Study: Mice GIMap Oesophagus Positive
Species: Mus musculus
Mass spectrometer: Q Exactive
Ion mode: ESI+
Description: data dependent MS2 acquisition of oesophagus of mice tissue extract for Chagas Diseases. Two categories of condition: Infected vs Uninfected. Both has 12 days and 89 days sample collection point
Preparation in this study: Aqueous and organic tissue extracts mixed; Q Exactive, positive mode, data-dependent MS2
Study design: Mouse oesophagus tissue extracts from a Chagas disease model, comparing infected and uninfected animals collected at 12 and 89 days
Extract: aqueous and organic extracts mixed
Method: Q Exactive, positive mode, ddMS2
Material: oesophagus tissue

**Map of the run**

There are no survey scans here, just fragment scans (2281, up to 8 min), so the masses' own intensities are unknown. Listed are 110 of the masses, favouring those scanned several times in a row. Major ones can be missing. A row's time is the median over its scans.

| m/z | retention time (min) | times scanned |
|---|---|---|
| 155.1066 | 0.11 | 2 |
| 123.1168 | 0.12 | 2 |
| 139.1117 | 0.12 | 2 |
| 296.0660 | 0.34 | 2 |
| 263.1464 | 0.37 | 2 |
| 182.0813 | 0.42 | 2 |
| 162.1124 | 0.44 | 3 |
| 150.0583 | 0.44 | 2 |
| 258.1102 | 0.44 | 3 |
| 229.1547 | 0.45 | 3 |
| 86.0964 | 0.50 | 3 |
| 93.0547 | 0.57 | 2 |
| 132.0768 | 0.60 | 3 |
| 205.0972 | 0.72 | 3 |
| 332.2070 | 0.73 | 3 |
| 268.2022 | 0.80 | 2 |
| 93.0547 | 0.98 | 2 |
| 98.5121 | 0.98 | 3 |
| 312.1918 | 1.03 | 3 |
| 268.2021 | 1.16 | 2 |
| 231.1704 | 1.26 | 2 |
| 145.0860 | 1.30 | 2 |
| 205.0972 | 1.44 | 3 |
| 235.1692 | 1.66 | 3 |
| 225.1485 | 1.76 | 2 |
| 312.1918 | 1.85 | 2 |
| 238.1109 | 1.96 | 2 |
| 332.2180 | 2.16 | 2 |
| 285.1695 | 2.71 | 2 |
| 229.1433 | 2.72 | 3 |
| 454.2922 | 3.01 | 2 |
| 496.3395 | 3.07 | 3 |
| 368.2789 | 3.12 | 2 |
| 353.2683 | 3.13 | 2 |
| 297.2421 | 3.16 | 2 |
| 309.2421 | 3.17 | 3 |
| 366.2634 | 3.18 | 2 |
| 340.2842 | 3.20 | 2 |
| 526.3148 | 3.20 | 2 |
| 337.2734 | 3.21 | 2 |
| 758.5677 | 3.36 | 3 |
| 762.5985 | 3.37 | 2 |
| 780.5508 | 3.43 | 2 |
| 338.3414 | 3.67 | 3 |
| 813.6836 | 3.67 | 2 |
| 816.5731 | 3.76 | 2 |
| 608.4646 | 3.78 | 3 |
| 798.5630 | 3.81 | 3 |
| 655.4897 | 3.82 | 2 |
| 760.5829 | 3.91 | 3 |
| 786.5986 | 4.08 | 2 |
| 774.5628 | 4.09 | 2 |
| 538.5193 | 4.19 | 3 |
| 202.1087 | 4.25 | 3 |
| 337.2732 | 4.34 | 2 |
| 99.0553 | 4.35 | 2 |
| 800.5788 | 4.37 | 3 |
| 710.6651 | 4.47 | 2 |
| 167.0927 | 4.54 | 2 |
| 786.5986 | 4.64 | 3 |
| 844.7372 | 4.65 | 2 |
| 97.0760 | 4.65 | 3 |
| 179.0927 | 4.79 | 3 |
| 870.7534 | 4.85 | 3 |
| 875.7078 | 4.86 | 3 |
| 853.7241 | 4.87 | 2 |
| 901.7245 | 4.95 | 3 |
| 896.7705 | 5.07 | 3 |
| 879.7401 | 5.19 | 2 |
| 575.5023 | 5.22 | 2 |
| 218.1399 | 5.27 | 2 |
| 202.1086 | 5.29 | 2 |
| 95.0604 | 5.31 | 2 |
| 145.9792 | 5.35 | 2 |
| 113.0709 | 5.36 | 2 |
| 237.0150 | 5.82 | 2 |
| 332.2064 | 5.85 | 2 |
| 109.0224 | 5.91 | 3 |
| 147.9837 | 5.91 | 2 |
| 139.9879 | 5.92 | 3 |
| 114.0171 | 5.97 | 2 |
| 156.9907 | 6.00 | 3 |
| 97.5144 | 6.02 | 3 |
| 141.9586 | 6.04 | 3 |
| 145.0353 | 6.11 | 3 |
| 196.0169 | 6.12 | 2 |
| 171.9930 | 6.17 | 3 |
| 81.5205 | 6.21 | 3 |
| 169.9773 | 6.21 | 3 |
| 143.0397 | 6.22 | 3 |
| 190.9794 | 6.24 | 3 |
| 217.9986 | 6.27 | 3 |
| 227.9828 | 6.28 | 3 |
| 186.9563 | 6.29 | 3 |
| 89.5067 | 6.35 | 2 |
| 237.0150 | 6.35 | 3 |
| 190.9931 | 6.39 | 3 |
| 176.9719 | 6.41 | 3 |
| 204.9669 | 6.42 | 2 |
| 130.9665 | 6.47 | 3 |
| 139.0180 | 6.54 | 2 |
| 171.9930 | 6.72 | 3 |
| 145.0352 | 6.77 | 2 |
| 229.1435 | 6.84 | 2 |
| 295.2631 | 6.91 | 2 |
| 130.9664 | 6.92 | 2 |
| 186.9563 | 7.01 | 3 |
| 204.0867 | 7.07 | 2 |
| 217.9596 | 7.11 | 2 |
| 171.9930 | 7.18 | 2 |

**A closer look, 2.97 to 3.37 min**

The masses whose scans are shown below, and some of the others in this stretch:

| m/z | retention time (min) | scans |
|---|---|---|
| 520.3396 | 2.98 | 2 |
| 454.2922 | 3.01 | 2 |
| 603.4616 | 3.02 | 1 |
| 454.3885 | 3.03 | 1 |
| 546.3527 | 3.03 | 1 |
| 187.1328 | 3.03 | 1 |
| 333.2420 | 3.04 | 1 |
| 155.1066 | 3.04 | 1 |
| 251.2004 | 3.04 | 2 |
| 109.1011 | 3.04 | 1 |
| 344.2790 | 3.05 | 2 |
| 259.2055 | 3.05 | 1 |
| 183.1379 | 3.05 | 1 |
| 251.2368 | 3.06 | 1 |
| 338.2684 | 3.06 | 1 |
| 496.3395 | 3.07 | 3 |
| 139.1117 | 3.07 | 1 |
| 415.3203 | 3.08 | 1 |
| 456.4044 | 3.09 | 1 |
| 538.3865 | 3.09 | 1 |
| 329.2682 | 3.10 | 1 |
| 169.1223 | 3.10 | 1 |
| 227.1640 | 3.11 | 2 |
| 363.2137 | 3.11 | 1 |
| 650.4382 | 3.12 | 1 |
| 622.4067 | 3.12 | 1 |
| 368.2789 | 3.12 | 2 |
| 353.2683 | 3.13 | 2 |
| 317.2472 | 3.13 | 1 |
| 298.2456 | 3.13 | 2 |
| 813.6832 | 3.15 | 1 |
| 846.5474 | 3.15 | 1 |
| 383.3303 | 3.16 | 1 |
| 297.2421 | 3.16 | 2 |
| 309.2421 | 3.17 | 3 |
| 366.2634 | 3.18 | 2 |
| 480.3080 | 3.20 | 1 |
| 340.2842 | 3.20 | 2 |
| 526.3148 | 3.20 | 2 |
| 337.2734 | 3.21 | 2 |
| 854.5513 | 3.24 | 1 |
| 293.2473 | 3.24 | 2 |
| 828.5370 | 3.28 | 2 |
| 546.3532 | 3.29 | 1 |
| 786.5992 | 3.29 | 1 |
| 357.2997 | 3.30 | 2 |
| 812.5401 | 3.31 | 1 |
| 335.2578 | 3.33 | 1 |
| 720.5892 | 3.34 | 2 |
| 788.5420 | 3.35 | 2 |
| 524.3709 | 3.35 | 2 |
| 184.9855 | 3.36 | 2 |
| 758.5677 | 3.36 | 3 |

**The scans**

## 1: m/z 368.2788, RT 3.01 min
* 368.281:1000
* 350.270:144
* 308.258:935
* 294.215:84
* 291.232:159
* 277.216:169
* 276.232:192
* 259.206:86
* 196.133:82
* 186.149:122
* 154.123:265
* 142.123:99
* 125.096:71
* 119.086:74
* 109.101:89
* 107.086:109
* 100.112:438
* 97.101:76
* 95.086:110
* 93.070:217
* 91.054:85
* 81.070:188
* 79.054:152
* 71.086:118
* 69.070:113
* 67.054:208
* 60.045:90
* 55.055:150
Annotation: Composition C21H38NO4+; not identified further.
Fragment ions: 55.055 = C4H7+; 60.045 = C2H6NO+; 67.054 = C5H7+; 69.070 = C5H9+; 71.086 = C5H11+; 79.054 = C6H7+; 81.070 = C6H9+; 91.054 = C7H7+; 93.070 = C7H9+; 95.086 = C7H11+; 97.101 = C7H13+; 100.112 = C6H14N+; 107.086 = C8H11+; 109.101 = C8H13+; 119.086 = C9H11+; 125.096 = C8H13O+; 142.123 = C8H16NO+; 154.123 = C9H16NO+; 186.149 = C10H20NO2+; 196.133 = C11H18NO2+; 259.206 = C18H27O+; 276.232 = C18H30NO+; 277.216 = C18H29O2+; 291.232 = C19H31O2+; 308.258 = C19H34NO2+; 350.270 = C21H36NO3+; 368.281 = C21H38NO4+ precursor

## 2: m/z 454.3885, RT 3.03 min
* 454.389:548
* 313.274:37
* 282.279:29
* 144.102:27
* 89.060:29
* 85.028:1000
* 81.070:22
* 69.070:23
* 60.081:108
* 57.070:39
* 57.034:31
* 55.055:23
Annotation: CAR 20:1, C27H51NO4, [M+H]+; acylcarnitine by its class-specific fragments.
Fragment ions: 60.081 = C3H10N+; 85.028 = C4H5O2+; 454.389 = C27H52NO4+ precursor

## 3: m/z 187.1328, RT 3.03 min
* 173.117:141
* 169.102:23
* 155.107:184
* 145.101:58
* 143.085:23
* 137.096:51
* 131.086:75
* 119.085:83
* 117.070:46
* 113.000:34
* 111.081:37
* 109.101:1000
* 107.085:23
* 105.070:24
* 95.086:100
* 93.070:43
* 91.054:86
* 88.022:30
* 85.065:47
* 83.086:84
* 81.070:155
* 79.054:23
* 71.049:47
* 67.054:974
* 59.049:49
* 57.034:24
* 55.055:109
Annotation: Ion C10H19O3+, likely [M+H]+ of C10H18O3; structure open.
Candidates for C10H18O3 [M+H]+, with the chance of each: Methyl 9-oxononanoate, COC(=O)CCCCCCCC=O, p=0.20; none of these, p=0.80
Fragment ions: 55.055 = C4H7+; 59.049 = C3H7O+; 67.054 = C5H7+; 71.049 = C4H7O+; 81.070 = C6H9+; 83.086 = C6H11+; 85.065 = C5H9O+; 91.054 = C7H7+; 93.070 = C7H9+; 95.086 = C7H11+; 109.101 = C8H13+; 117.070 = C9H9+; 119.085 = C9H11+; 137.096 = C9H13O+; 155.107 = C9H15O2+; 173.117 = C9H17O3+

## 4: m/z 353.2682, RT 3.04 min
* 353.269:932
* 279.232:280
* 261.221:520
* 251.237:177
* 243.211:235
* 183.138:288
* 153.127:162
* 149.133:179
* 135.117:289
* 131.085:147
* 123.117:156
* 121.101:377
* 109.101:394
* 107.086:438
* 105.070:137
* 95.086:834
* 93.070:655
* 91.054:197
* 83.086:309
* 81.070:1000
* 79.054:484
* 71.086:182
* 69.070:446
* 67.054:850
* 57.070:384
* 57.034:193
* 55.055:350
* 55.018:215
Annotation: Composition C21H37O4+; not identified further.
Fragment ions: 55.018 = C3H3O+; 55.055 = C4H7+; 57.034 = C3H5O+; 57.070 = C4H9+; 67.054 = C5H7+; 69.070 = C5H9+; 71.086 = C5H11+; 79.054 = C6H7+; 81.070 = C6H9+; 83.086 = C6H11+; 91.054 = C7H7+; 93.070 = C7H9+; 95.086 = C7H11+; 105.070 = C8H9+; 107.086 = C8H11+; 109.101 = C8H13+; 121.101 = C9H13+; 123.117 = C9H15+; 131.085 = C10H11+; 135.117 = C10H15+; 149.133 = C11H17+; 153.127 = C10H17O+; 183.138 = C11H19O2+; 243.211 = C18H27+; 251.237 = C17H31O+; 261.221 = C18H29O+; 279.232 = C18H31O2+; 353.269 = C21H37O4+ precursor

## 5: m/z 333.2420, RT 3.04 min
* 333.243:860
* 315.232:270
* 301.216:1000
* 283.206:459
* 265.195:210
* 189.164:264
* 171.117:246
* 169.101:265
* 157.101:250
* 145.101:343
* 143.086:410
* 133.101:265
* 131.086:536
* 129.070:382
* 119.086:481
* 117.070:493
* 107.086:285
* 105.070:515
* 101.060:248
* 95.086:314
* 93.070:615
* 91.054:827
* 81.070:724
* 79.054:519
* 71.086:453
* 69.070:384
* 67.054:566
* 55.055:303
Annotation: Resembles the [M+H-H2O]+ spectrum of PGB1 (CCCCCC(O)C=CC1=C(CCCCCCC(=O)O)C(=O)CC1, m/z 319.2268); the precursor differs by +CH2. That gives C21H33O3+. The link is tentative.
Fragment ions: 55.055 = C4H7+; 67.054 = C5H7+; 69.070 = C5H9+; 71.086 = C5H11+; 79.054 = C6H7+; 81.070 = C6H9+; 91.054 = C7H7+; 93.070 = C7H9+; 95.086 = C7H11+; 101.060 = C5H9O2+; 105.070 = C8H9+; 107.086 = C8H11+; 117.070 = C9H9+; 119.086 = C9H11+; 129.070 = C10H9+; 131.086 = C10H11+; 133.101 = C10H13+; 143.086 = C11H11+; 145.101 = C11H13+; 157.101 = C12H13+; 169.101 = C13H13+; 171.117 = C13H15+; 265.195 = C20H25+; 283.206 = C20H27O+; 301.216 = C20H29O2+; 315.232 = C21H31O2+; 333.243 = C21H33O3+ precursor

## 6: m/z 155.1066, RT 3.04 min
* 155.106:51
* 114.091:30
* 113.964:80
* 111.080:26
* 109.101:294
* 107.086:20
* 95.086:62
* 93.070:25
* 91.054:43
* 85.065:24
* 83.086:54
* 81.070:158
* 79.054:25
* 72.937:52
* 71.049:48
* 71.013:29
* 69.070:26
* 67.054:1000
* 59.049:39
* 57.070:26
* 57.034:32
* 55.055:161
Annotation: Composition C9H15O2+; not identified further.
Fragment ions: 55.055 = C4H7+; 67.054 = C5H7+; 71.049 = C4H7O+; 81.070 = C6H9+; 83.086 = C6H11+; 91.054 = C7H7+; 95.086 = C7H11+; 109.101 = C8H13+; 155.106 = C9H15O2+ precursor

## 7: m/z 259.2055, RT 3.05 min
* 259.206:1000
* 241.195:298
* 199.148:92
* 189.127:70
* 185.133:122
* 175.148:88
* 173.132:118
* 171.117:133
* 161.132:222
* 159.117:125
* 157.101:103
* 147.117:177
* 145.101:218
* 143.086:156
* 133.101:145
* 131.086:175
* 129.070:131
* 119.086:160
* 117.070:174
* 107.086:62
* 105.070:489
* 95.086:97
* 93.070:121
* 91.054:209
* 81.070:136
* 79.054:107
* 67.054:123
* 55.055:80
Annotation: Composition C18H27O+; not identified further.
Fragment ions: 55.055 = C4H7+; 67.054 = C5H7+; 79.054 = C6H7+; 81.070 = C6H9+; 91.054 = C7H7+; 93.070 = C7H9+; 95.086 = C7H11+; 105.070 = C8H9+; 107.086 = C8H11+; 117.070 = C9H9+; 119.086 = C9H11+; 129.070 = C10H9+; 131.086 = C10H11+; 133.101 = C10H13+; 143.086 = C11H11+; 145.101 = C11H13+; 147.117 = C11H15+; 157.101 = C12H13+; 159.117 = C12H15+; 161.132 = C12H17+; 171.117 = C13H15+; 173.132 = C13H17+; 175.148 = C13H19+; 185.133 = C14H17+; 189.127 = C13H17O+; 199.148 = C15H19+; 241.195 = C18H25+; 259.206 = C18H27O+ precursor

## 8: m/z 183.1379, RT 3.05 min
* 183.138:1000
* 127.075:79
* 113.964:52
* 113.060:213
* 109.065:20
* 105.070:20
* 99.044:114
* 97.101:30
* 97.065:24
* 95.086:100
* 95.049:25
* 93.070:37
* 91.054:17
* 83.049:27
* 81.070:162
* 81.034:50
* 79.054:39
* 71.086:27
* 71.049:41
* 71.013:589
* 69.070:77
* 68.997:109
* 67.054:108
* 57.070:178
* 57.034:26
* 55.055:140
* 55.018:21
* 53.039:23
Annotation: Composition C11H19O2+; not identified further.
Fragment ions: 55.055 = C4H7+; 57.034 = C3H5O+; 57.070 = C4H9+; 67.054 = C5H7+; 68.997 = C3HO2+; 69.070 = C5H9+; 71.013 = C3H3O2+; 71.049 = C4H7O+; 71.086 = C5H11+; 79.054 = C6H7+; 81.034 = C5H5O+; 81.070 = C6H9+; 83.049 = C5H7O+; 93.070 = C7H9+; 95.049 = C6H7O+; 95.086 = C7H11+; 97.101 = C7H13+; 99.044 = C5H7O2+; 113.060 = C6H9O2+; 127.075 = C7H11O2+; 183.138 = C11H19O2+ precursor

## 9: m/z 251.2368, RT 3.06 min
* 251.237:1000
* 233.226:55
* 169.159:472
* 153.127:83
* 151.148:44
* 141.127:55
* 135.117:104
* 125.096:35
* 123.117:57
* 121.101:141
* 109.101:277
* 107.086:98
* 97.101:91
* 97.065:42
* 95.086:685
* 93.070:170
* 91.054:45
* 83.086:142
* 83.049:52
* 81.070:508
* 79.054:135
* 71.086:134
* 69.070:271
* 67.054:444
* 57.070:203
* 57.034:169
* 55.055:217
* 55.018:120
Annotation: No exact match. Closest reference: FA 18:1 ([M+H-H2O]+ 265.2526), shifted by -14.0157 (-CH2). That gives C17H31O+. The scaffold is a hypothesis.
Fragment ions: 55.055 = C4H7+; 57.034 = C3H5O+; 57.070 = C4H9+; 67.054 = C5H7+; 69.070 = C5H9+; 71.086 = C5H11+; 79.054 = C6H7+; 81.070 = C6H9+; 83.049 = C5H7O+; 83.086 = C6H11+; 91.054 = C7H7+; 93.070 = C7H9+; 95.086 = C7H11+; 97.065 = C6H9O+; 97.101 = C7H13+; 107.086 = C8H11+; 109.101 = C8H13+; 121.101 = C9H13+; 123.117 = C9H15+; 125.096 = C8H13O+; 135.117 = C10H15+; 141.127 = C9H17O+; 151.148 = C11H19+; 153.127 = C10H17O+; 233.226 = C17H29+; 251.237 = C17H31O+ precursor

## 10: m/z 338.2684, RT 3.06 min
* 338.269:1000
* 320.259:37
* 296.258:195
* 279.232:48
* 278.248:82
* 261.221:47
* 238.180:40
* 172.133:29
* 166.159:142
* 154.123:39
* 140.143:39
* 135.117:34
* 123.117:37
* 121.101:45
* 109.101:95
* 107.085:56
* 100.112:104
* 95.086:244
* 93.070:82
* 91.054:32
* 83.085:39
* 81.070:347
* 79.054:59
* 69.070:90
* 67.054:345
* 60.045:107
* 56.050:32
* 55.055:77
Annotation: Composition C20H36NO3+; not identified further.
Fragment ions: 55.055 = C4H7+; 56.050 = C3H6N+; 60.045 = C2H6NO+; 67.054 = C5H7+; 69.070 = C5H9+; 79.054 = C6H7+; 81.070 = C6H9+; 83.085 = C6H11+; 91.054 = C7H7+; 93.070 = C7H9+; 95.086 = C7H11+; 100.112 = C6H14N+; 107.085 = C8H11+; 109.101 = C8H13+; 121.101 = C9H13+; 123.117 = C9H15+; 135.117 = C10H15+; 140.143 = C9H18N+; 154.123 = C9H16NO+; 166.159 = C11H20N+; 172.133 = C9H18NO2+; 238.180 = C14H24NO2+; 261.221 = C18H29O+; 278.248 = C18H32NO+; 279.232 = C18H31O2+; 296.258 = C18H34NO2+; 320.259 = C20H34NO2+; 338.269 = C20H36NO3+ precursor

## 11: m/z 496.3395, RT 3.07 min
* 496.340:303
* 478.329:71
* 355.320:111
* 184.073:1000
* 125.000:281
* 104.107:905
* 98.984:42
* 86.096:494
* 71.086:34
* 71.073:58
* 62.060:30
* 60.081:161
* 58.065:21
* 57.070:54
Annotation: Composition C24H51NO7P+; not identified further.
Fragment ions: 57.070 = C4H9+; 60.081 = C3H10N+; 86.096 = C5H12N+; 98.984 = H4O4P+; 104.107 = C5H14NO+; 125.000 = C2H6O4P+; 184.073 = C5H15NO4P+; 355.320 = C22H43O3+; 478.329 = C24H49NO6P+; 496.340 = C24H51NO7P+ precursor

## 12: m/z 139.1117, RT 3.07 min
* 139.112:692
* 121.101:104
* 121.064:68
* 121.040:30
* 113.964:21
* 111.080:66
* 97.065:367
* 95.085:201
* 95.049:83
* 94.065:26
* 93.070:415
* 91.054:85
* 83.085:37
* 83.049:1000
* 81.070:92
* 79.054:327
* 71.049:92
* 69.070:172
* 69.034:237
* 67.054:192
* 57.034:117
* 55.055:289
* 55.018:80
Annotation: Composition C9H15O+; not identified further.
Fragment ions: 55.018 = C3H3O+; 55.055 = C4H7+; 57.034 = C3H5O+; 67.054 = C5H7+; 69.034 = C4H5O+; 69.070 = C5H9+; 71.049 = C4H7O+; 79.054 = C6H7+; 81.070 = C6H9+; 83.049 = C5H7O+; 91.054 = C7H7+; 93.070 = C7H9+; 95.049 = C6H7O+; 95.085 = C7H11+; 97.065 = C6H9O+; 111.080 = C7H11O+; 121.101 = C9H13+; 139.112 = C9H15O+ precursor

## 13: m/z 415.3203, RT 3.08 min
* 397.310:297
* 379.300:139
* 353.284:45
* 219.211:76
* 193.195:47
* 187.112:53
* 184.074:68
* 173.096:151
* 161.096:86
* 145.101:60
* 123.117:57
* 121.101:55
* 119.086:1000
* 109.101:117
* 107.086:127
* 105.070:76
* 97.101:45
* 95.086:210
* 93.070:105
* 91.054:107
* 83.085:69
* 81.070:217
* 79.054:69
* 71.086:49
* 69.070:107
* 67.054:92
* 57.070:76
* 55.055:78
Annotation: Composition C27H43O3+; not identified further.
Candidates for C27H42O3 [M+H]+, with the chance of each: CC(C)CCCC(C)C1CCC2C34C=CC5(CC(O)CCC5(C)C3=CCC12C)OO4, p=0.10; none of these, p=0.90
Fragment ions: 55.055 = C4H7+; 57.070 = C4H9+; 67.054 = C5H7+; 69.070 = C5H9+; 71.086 = C5H11+; 79.054 = C6H7+; 81.070 = C6H9+; 83.085 = C6H11+; 91.054 = C7H7+; 93.070 = C7H9+; 95.086 = C7H11+; 97.101 = C7H13+; 105.070 = C8H9+; 107.086 = C8H11+; 109.101 = C8H13+; 119.086 = C9H11+; 121.101 = C9H13+; 123.117 = C9H15+; 145.101 = C11H13+; 161.096 = C11H13O+; 173.096 = C12H13O+; 187.112 = C13H15O+; 193.195 = C14H25+; 219.211 = C16H27+; 353.284 = C25H37O+; 379.300 = C27H39O+; 397.310 = C27H41O2+

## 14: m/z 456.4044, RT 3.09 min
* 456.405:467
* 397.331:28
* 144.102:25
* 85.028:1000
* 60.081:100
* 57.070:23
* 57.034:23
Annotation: Lipid: CAR 20:0 (C27H53NO4, [M+H]+). The spectrum gives chain length, not branching or attachment site.
Fragment ions: 60.081 = C3H10N+; 85.028 = C4H5O2+; 456.405 = C27H54NO4+ precursor

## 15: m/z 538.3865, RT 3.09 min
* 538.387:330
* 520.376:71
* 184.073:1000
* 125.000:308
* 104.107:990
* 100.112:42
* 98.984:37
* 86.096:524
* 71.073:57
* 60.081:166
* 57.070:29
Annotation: LPC 19:0, C27H56NO7P, [M+H]+; lysophosphatidylcholine by its class-specific fragments. Branching and the place of the chain on the backbone are not determined.
Fragment ions: 60.081 = C3H10N+; 86.096 = C5H12N+; 100.112 = C6H14N+; 104.107 = C5H14NO+; 125.000 = C2H6O4P+; 184.073 = C5H15NO4P+; 520.376 = C27H55NO6P+; 538.387 = C27H57NO7P+ precursor

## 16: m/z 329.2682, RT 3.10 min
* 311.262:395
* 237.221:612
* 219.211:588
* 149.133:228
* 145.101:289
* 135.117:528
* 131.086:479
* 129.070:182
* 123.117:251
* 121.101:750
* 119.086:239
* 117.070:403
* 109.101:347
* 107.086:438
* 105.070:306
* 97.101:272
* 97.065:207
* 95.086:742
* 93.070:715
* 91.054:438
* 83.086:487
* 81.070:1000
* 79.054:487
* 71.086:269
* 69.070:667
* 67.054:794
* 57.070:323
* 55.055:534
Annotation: Ion C19H37O4+, likely [M+H]+ of C19H36O4; structure open. Likely class: Fatty Acyls.
Fragment ions: 55.055 = C4H7+; 57.070 = C4H9+; 67.054 = C5H7+; 69.070 = C5H9+; 71.086 = C5H11+; 79.054 = C6H7+; 81.070 = C6H9+; 83.086 = C6H11+; 91.054 = C7H7+; 93.070 = C7H9+; 95.086 = C7H11+; 97.065 = C6H9O+; 97.101 = C7H13+; 105.070 = C8H9+; 107.086 = C8H11+; 109.101 = C8H13+; 117.070 = C9H9+; 119.086 = C9H11+; 121.101 = C9H13+; 123.117 = C9H15+; 129.070 = C10H9+; 131.086 = C10H11+; 135.117 = C10H15+; 145.101 = C11H13+; 149.133 = C11H17+; 219.211 = C16H27+; 237.221 = C16H29O+

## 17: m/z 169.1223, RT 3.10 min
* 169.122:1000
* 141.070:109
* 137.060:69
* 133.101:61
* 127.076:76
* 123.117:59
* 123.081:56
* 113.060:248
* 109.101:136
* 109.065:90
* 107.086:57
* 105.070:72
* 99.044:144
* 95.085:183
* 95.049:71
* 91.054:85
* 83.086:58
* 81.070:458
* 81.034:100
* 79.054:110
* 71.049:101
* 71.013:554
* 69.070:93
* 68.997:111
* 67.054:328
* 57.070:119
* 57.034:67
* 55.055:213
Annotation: Composition C10H17O2+; not identified further.
Fragment ions: 55.055 = C4H7+; 57.034 = C3H5O+; 57.070 = C4H9+; 67.054 = C5H7+; 68.997 = C3HO2+; 69.070 = C5H9+; 71.013 = C3H3O2+; 71.049 = C4H7O+; 79.054 = C6H7+; 81.034 = C5H5O+; 81.070 = C6H9+; 83.086 = C6H11+; 91.054 = C7H7+; 95.049 = C6H7O+; 95.085 = C7H11+; 99.044 = C5H7O2+; 105.070 = C8H9+; 107.086 = C8H11+; 109.065 = C7H9O+; 109.101 = C8H13+; 113.060 = C6H9O2+; 123.081 = C8H11O+; 123.117 = C9H15+; 127.076 = C7H11O2+; 133.101 = C10H13+; 169.122 = C10H17O2+ precursor

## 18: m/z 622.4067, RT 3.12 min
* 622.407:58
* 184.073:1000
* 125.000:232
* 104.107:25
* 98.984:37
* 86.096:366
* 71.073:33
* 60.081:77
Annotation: Ion C31H61NO9P+, likely [M]+ of C31H61NO9P; structure open.
Fragment ions: 60.081 = C3H10N+; 86.096 = C5H12N+; 125.000 = C2H6O4P+; 184.073 = C5H15NO4P+; 622.407 = C31H61NO9P+ precursor

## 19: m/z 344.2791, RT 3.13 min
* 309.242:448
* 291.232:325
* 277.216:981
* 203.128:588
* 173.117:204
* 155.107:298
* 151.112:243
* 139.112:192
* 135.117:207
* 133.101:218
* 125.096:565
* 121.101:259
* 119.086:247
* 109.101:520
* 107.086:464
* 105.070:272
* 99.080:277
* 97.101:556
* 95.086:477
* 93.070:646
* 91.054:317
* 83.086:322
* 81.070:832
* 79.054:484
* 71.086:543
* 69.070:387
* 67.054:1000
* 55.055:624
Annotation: Composition C19H38NO4+; not identified further.
Fragment ions: 55.055 = C4H7+; 67.054 = C5H7+; 69.070 = C5H9+; 71.086 = C5H11+; 79.054 = C6H7+; 81.070 = C6H9+; 83.086 = C6H11+; 91.054 = C7H7+; 93.070 = C7H9+; 95.086 = C7H11+; 97.101 = C7H13+; 99.080 = C6H11O+; 105.070 = C8H9+; 107.086 = C8H11+; 109.101 = C8H13+; 119.086 = C9H11+; 121.101 = C9H13+; 125.096 = C8H13O+; 133.101 = C10H13+; 135.117 = C10H15+; 139.112 = C9H15O+; 151.112 = C10H15O+; 155.107 = C9H15O2+; 173.117 = C9H17O3+; 203.128 = C10H19O4+; 277.216 = C18H29O2+; 291.232 = C19H31O2+; 309.242 = C19H33O3+

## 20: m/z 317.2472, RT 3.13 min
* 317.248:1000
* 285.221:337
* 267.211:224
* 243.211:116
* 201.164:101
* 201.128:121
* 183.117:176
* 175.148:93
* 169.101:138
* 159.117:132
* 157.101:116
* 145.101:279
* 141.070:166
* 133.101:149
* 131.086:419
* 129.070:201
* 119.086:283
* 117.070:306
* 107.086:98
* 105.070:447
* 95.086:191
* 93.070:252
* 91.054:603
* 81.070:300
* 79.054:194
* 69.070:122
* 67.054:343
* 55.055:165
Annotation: Composition C21H33O2+; not identified further.
Fragment ions: 55.055 = C4H7+; 67.054 = C5H7+; 69.070 = C5H9+; 79.054 = C6H7+; 81.070 = C6H9+; 91.054 = C7H7+; 93.070 = C7H9+; 95.086 = C7H11+; 105.070 = C8H9+; 107.086 = C8H11+; 117.070 = C9H9+; 119.086 = C9H11+; 129.070 = C10H9+; 131.086 = C10H11+; 133.101 = C10H13+; 141.070 = C11H9+; 145.101 = C11H13+; 157.101 = C12H13+; 159.117 = C12H15+; 169.101 = C13H13+; 175.148 = C13H19+; 201.128 = C14H17O+; 201.164 = C15H21+; 243.211 = C18H27+; 267.211 = C20H27+; 285.221 = C20H29O+; 317.248 = C21H33O2+ precursor

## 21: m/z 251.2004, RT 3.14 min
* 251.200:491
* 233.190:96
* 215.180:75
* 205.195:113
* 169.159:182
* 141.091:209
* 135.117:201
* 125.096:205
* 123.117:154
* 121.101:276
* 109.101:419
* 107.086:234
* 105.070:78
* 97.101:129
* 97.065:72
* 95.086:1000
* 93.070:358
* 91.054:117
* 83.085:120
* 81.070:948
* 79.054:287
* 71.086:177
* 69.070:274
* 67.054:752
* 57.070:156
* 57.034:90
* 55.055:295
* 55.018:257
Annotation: Composition C16H27O2+; not identified further.
Fragment ions: 55.018 = C3H3O+; 55.055 = C4H7+; 57.034 = C3H5O+; 57.070 = C4H9+; 67.054 = C5H7+; 69.070 = C5H9+; 71.086 = C5H11+; 79.054 = C6H7+; 81.070 = C6H9+; 83.085 = C6H11+; 91.054 = C7H7+; 93.070 = C7H9+; 95.086 = C7H11+; 97.065 = C6H9O+; 97.101 = C7H13+; 105.070 = C8H9+; 107.086 = C8H11+; 109.101 = C8H13+; 121.101 = C9H13+; 123.117 = C9H15+; 125.096 = C8H13O+; 135.117 = C10H15+; 141.091 = C8H13O2+; 169.159 = C11H21O+; 205.195 = C15H25+; 215.180 = C16H23+; 233.190 = C16H25O+; 251.200 = C16H27O2+ precursor

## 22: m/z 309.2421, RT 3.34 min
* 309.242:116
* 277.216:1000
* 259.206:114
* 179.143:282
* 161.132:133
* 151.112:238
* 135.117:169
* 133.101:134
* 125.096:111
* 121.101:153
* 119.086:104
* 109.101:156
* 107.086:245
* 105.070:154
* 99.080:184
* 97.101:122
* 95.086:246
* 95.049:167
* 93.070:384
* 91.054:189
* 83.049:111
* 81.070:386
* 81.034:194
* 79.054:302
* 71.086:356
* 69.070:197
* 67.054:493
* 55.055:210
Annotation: A weak lead: FA 18:3;O methyl ester, C19H32O3, [M+H]+.
Fragment ions: 55.055 = C4H7+; 67.054 = C5H7+; 69.070 = C5H9+; 71.086 = C5H11+; 79.054 = C6H7+; 81.034 = C5H5O+; 81.070 = C6H9+; 83.049 = C5H7O+; 91.054 = C7H7+; 93.070 = C7H9+; 95.049 = C6H7O+; 95.086 = C7H11+; 97.101 = C7H13+; 99.080 = C6H11O+; 105.070 = C8H9+; 107.086 = C8H11+; 109.101 = C8H13+; 119.086 = C9H11+; 121.101 = C9H13+; 125.096 = C8H13O+; 133.101 = C10H13+; 135.117 = C10H15+; 151.112 = C10H15O+; 161.132 = C12H17+; 179.143 = C12H19O+; 259.206 = C18H27O+; 277.216 = C18H29O2+; 309.242 = C19H33O3+ precursor

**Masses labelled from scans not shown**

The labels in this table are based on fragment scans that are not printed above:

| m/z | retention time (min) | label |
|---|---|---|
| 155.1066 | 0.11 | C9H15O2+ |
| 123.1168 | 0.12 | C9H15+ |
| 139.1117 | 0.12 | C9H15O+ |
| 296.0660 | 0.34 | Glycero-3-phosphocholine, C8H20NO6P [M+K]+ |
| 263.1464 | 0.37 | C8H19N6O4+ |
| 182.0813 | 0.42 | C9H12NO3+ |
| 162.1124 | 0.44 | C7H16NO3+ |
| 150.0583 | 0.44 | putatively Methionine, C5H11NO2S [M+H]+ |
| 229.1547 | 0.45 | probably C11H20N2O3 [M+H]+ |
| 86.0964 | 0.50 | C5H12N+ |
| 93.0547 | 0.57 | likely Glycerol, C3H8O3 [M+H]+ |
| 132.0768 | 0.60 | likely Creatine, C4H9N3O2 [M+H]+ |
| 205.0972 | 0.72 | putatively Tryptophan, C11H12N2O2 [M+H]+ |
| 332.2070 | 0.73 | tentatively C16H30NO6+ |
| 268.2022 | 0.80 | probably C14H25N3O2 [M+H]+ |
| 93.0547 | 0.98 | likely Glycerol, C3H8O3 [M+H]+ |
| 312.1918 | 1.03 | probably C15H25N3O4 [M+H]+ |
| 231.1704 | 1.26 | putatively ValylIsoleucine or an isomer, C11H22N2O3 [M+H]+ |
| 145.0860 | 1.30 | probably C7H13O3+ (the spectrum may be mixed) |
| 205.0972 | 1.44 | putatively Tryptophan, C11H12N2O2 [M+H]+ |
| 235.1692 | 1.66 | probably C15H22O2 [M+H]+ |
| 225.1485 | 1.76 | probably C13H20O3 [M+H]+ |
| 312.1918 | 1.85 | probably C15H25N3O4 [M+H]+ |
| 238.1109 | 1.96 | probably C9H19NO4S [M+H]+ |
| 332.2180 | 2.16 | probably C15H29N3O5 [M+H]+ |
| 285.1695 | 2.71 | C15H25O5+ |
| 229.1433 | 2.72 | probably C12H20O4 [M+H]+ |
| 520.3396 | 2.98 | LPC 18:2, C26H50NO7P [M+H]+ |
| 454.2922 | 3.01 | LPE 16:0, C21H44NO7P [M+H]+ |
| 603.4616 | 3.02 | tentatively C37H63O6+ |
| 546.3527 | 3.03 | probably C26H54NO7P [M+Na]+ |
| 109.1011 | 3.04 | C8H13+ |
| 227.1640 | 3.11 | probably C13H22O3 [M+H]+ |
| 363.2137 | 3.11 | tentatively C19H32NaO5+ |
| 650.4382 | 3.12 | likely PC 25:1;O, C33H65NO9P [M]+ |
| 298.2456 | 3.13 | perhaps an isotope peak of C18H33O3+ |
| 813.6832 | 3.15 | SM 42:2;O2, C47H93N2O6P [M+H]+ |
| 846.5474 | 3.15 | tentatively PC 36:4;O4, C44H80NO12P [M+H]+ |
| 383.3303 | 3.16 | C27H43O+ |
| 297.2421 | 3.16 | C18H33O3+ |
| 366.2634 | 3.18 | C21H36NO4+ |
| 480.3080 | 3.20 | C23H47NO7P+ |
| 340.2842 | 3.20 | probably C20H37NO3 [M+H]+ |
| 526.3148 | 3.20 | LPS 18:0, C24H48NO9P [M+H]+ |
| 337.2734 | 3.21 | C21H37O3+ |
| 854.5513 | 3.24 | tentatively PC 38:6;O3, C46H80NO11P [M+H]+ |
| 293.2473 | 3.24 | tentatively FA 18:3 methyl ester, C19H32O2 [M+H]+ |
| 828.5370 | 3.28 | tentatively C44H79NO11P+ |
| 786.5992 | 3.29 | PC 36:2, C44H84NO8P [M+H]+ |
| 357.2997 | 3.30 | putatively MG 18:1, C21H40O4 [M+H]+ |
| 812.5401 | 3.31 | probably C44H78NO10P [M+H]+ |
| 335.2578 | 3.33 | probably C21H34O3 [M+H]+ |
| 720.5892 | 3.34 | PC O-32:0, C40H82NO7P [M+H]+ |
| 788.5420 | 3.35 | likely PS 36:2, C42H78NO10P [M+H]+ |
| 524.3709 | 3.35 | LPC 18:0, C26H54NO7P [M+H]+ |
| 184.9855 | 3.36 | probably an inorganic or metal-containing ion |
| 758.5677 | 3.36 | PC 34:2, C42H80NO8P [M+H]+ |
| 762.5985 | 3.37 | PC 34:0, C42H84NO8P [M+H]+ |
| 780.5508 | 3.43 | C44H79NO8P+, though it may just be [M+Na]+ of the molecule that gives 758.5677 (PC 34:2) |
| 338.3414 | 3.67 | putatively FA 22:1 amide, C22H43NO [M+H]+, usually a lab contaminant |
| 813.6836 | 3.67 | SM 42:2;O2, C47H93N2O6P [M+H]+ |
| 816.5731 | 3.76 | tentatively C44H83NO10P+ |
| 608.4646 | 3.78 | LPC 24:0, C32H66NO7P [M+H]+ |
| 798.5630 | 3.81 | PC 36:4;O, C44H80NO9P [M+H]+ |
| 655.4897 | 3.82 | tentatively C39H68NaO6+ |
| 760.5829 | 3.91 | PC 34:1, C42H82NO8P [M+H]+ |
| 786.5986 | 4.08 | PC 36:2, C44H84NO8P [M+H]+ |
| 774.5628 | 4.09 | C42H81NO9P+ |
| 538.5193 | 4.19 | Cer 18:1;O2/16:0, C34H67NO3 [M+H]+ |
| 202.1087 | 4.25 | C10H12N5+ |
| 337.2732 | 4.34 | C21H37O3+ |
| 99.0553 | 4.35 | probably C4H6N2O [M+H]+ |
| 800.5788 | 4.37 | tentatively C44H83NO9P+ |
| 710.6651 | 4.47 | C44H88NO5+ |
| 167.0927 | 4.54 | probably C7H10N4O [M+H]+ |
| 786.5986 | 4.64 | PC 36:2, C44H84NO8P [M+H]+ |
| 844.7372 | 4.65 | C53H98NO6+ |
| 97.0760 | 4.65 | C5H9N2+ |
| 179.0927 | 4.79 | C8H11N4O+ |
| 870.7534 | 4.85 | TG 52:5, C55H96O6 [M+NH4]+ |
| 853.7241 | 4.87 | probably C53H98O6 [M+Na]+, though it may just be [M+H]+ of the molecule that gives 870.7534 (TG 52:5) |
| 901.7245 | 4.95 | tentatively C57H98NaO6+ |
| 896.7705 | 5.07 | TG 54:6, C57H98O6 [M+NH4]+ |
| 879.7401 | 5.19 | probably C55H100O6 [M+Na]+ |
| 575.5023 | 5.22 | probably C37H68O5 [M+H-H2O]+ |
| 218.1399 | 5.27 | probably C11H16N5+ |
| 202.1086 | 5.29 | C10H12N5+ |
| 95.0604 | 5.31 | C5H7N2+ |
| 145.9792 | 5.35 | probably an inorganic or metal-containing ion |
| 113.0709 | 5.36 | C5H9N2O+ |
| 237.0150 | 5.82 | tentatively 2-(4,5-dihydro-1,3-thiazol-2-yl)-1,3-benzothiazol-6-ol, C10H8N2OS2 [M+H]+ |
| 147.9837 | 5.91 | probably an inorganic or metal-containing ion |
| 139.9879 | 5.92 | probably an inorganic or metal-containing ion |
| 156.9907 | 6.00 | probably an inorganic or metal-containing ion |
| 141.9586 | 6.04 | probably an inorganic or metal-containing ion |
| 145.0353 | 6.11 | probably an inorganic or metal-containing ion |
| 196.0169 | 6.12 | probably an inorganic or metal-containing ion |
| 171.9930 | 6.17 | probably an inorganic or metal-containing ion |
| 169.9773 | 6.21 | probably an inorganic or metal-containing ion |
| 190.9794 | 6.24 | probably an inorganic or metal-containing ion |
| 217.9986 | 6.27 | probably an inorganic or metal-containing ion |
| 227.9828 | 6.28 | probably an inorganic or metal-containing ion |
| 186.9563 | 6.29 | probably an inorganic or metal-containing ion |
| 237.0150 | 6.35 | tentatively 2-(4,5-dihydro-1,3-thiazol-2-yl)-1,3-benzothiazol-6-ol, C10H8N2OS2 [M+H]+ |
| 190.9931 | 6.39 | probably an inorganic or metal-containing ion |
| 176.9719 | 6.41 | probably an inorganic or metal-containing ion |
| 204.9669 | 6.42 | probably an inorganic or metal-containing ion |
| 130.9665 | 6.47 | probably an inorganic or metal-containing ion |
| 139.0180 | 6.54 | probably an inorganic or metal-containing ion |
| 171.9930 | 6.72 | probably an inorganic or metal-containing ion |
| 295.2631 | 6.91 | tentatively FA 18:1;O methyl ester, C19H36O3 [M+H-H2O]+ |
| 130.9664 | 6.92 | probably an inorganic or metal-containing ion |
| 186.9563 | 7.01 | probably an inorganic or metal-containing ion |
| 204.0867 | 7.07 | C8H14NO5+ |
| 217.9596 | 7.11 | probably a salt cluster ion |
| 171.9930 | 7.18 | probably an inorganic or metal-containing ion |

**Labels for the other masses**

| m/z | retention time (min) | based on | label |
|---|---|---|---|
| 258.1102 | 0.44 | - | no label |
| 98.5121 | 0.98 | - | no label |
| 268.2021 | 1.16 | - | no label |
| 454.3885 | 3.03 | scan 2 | CAR 20:1, C27H51NO4 [M+H]+ |
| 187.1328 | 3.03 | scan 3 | probably C10H18O3 [M+H]+ |
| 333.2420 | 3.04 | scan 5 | C21H33O3+ |
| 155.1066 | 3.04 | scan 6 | C9H15O2+ |
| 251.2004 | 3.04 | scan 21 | C16H27O2+ |
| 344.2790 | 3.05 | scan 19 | C19H38NO4+ |
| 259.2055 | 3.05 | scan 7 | C18H27O+ |
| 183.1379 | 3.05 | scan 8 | C11H19O2+ |
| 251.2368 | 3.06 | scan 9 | C17H31O+ |
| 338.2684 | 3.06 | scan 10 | C20H36NO3+ |
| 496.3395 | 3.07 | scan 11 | C24H51NO7P+ |
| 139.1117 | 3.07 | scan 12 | C9H15O+ |
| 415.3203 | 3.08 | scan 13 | C27H43O3+ |
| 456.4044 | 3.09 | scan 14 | CAR 20:0, C27H53NO4 [M+H]+ |
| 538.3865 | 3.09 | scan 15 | LPC 19:0, C27H56NO7P [M+H]+ |
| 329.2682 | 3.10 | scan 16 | probably C19H36O4 [M+H]+ |
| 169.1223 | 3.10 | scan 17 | C10H17O2+ |
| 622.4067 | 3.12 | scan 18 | probably C31H61NO9P [M]+ |
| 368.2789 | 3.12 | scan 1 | C21H38NO4+ |
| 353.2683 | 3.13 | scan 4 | C21H37O4+ |
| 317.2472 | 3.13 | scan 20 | C21H33O2+ |
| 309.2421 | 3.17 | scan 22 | tentatively FA 18:3;O methyl ester, C19H32O3 [M+H]+ |
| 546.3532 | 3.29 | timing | probably [M+Na]+ of the molecule that gives 524.3709 (LPC 18:0) |
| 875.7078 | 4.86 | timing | probably [M+Na]+ of the molecule that gives 870.7534 (TG 52:5) |
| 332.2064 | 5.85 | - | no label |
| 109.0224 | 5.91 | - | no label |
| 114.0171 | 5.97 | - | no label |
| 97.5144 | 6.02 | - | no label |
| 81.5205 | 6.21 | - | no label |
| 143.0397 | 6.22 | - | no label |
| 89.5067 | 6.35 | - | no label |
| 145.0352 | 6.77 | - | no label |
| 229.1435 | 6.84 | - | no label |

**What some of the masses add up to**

- At 3.35 min, 2 masses probably come from one molecule, LPC 18:0 (C26H54NO7P): 524.3709 [M+H]+ and 546.3532 [M+Na]+.
- At 4.85 min, 2 masses probably come from one molecule, TG 52:5 (C55H96O6): 870.7534 [M+NH4]+ and 875.7078 [M+Na]+.